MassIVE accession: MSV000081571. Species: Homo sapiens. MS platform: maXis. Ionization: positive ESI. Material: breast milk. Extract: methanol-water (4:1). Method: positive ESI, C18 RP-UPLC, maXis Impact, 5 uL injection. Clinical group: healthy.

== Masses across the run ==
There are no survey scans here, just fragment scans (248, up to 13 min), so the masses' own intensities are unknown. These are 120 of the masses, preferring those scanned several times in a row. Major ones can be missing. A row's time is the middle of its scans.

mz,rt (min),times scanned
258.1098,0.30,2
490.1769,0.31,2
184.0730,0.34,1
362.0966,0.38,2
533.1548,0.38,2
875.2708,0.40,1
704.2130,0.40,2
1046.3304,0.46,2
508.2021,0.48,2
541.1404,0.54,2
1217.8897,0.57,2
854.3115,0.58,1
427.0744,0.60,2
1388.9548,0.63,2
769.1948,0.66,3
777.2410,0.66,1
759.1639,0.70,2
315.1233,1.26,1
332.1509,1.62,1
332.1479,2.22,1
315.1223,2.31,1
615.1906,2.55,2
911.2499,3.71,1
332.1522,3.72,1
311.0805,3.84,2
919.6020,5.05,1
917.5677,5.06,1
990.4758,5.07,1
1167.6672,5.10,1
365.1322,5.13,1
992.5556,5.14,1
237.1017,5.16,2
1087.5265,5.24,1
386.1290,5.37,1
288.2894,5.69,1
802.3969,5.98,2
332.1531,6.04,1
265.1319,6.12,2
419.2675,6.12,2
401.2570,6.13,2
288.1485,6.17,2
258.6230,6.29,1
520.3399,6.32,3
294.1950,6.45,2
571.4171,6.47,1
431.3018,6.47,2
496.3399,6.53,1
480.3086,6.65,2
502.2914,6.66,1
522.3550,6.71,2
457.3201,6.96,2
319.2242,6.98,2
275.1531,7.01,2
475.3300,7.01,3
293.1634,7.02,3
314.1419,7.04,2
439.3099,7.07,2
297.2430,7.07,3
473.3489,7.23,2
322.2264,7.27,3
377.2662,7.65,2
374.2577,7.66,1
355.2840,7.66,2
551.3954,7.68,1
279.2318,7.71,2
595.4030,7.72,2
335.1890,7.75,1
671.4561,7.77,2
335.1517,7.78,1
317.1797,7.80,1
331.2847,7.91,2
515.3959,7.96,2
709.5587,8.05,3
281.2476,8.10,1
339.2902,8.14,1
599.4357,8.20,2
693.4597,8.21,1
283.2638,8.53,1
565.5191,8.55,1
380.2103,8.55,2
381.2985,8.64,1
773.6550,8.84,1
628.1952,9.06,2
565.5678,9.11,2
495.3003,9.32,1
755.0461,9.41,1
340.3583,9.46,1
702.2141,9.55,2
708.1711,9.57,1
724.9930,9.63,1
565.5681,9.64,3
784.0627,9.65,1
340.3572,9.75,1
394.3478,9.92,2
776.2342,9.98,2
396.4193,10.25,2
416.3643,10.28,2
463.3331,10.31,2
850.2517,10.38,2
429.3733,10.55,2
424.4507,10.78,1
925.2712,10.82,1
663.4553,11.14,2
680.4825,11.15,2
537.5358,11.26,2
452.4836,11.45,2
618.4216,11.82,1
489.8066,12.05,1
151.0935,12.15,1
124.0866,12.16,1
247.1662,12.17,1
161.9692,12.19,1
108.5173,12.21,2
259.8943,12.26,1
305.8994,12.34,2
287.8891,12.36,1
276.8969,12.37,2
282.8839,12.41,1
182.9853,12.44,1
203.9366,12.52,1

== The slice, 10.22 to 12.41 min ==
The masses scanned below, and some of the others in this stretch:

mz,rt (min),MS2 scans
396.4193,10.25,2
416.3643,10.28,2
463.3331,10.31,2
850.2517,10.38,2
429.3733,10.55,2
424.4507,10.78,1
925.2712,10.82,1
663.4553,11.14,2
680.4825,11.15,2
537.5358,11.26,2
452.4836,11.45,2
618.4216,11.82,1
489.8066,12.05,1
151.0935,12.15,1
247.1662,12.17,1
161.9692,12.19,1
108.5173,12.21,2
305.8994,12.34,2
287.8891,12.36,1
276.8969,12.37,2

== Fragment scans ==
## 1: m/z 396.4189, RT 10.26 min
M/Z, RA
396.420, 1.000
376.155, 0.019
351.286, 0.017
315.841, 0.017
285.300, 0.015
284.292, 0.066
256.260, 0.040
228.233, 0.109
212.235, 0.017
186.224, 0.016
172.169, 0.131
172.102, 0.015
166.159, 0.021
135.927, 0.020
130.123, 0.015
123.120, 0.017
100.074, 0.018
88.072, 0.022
Best ion formula, uncertain: C26H54NO+. This scan alone may not settle the call.

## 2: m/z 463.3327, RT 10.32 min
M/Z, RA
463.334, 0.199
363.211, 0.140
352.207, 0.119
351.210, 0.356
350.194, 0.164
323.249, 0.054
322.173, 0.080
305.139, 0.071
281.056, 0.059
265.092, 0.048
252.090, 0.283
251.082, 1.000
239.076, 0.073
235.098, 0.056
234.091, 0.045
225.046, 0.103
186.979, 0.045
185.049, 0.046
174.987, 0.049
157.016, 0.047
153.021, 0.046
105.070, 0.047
Best ion formula, uncertain: C30H43N2O2+. This scan alone may not settle the call. Confidence 0.71.
Annotated peaks: 463.334 C30H43N2O2+ precursor; 323.249 C22H31N2+ loss of C8H12O2; 252.090 C15H12N2O2+•; 251.082 C15H11N2O2+; 234.091 C16H12NO+; 105.070 C8H9+
Structure candidates for C30H42N2O2 [M+H]+, most likely first: 1,4-bis(octylamino)anthracene-9,10-dione, CCCCCCCCNc1ccc(NCCCCCCCC)c2c1C(=O)c1ccccc1C2=O (18%); 1-(2-ethylhexylamino)-4-(octylamino)anthracene-9,10-dione, CCCCCCCCNc1ccc(NCC(CC)CCCC)c2c1C(=O)c1ccccc1C2=O (3%); something else (79%)

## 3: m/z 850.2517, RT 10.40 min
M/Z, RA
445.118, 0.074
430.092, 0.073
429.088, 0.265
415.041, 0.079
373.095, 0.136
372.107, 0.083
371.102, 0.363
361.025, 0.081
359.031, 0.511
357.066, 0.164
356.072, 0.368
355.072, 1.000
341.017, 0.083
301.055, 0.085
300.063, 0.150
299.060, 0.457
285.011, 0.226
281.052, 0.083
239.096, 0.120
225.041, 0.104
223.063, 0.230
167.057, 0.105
Reads as siloxane background ion. Confidence 0.95.

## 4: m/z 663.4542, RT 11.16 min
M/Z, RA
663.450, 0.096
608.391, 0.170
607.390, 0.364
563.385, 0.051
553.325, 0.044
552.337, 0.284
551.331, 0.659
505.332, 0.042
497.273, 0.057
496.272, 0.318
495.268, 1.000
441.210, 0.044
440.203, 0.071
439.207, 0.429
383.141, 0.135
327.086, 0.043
The ion is C42H64O4P+.

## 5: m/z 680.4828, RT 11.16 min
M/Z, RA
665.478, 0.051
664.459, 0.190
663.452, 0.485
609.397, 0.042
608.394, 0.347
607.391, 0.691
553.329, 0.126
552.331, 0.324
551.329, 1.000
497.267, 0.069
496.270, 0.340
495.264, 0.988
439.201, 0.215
Likely Tris(2,4-di-tert-butylphenyl)phosphate, CC(C)(C)c1ccc(OP(=O)(Oc2ccc(C(C)(C)C)cc2C(C)(C)C)Oc2ccc(C(C)(C)C)cc2C(C)(C)C)c(C(C)(C)C)c1 (C42H63O4P, [M+NH4]+). Confidence 0.80. Likely class: Organic phosphoric acids and derivatives.
Annotated peaks: 664.459 C42H65O4P+•; 663.452 C42H64O4P+ loss of NH3; 607.391 C38H56O4P+ loss of C4H11N; 553.329 C33H48NO4P+•; 551.329 C34H48O4P+ loss of C8H19N; 496.270 C30H41O4P+•; 495.264 C30H40O4P+ loss of C12H27N; 439.201 C26H32O4P+
Structure candidates for C42H63O4P [M+NH4]+, most likely first: Tris(2,4-di-tert-butylphenyl)phosphate, CC(C)(C)c1ccc(OP(=O)(Oc2ccc(C(C)(C)C)cc2C(C)(C)C)Oc2ccc(C(C)(C)C)cc2C(C)(C)C)c(C(C)(C)C)c1 (80%); something else (20%)

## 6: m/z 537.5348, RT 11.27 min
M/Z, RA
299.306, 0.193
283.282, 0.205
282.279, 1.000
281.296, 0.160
Tentatively N-[2-(hexadecanoylamino)ethyl]hexadecanamide, CCCCCCCCCCCCCCCC(=O)NCCNC(=O)CCCCCCCCCCCCCCC or a related isomer (C34H68N2O2, [M+H]+). Confidence 0.68. Likely class: Fatty Acyls.
Annotated peaks: 299.306 C18H39N2O+; 282.279 C18H36NO+; 281.296 C18H37N2+

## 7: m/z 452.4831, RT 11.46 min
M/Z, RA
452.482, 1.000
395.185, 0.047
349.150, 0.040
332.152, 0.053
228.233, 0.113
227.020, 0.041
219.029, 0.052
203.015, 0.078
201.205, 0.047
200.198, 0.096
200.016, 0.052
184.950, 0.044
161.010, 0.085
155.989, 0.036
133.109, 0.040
Best ion formula, uncertain: C30H62NO+.

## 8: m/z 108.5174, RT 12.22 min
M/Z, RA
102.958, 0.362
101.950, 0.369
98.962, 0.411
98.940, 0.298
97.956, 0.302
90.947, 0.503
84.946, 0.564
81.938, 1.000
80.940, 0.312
Reads as inorganic or metal-containing ion. This scan alone may not settle the call. Confidence 0.78.

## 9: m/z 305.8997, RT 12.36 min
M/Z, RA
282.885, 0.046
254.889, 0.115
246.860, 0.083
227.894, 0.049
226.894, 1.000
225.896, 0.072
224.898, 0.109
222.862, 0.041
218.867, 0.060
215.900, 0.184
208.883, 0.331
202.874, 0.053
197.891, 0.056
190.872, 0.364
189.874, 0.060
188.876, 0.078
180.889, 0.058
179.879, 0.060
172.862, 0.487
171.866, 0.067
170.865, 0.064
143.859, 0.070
Reads as inorganic or metal-containing ion. Confidence 0.80.

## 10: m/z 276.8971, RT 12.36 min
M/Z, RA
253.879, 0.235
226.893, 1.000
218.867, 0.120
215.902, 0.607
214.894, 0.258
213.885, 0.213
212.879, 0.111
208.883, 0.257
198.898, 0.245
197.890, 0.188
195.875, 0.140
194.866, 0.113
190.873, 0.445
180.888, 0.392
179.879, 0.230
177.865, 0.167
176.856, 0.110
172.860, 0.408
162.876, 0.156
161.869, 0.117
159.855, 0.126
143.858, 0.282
Reads as inorganic or metal-containing ion. Confidence 0.80.

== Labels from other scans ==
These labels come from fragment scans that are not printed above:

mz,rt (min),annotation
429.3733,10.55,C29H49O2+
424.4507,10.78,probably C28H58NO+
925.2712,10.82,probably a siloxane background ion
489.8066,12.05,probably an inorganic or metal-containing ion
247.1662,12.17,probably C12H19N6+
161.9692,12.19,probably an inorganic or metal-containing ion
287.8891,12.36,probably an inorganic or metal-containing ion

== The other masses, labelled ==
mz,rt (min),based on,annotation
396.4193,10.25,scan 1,tentatively C26H54NO+
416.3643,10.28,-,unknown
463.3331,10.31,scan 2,tentatively C30H43N2O2+
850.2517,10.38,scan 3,probably a siloxane background ion
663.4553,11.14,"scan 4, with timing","probably [M+H]+ of the molecule that gives 680.4825 (likely Tris(2,4-di-tert-butylphenyl)phosphate), usually a lab contaminant"
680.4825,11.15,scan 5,"likely Tris(2,4-di-tert-butylphenyl)phosphate, C42H63O4P [M+NH4]+, usually a lab contaminant"
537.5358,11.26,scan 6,"tentatively N-[2-(hexadecanoylamino)ethyl]hexadecanamide or an isomer, C34H68N2O2 [M+H]+, usually a lab contaminant"
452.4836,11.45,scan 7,tentatively C30H62NO+
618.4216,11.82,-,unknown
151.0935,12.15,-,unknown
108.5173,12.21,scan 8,probably an inorganic or metal-containing ion
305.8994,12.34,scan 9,probably an inorganic or metal-containing ion
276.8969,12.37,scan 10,probably an inorganic or metal-containing ion

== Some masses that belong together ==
- At 11.15 min, 2 masses probably come from one molecule, likely Tris(2,4-di-tert-butylphenyl)phosphate (C42H63O4P), usually a lab contaminant: 680.4825 [M+NH4]+ and 663.4553 [M+H]+.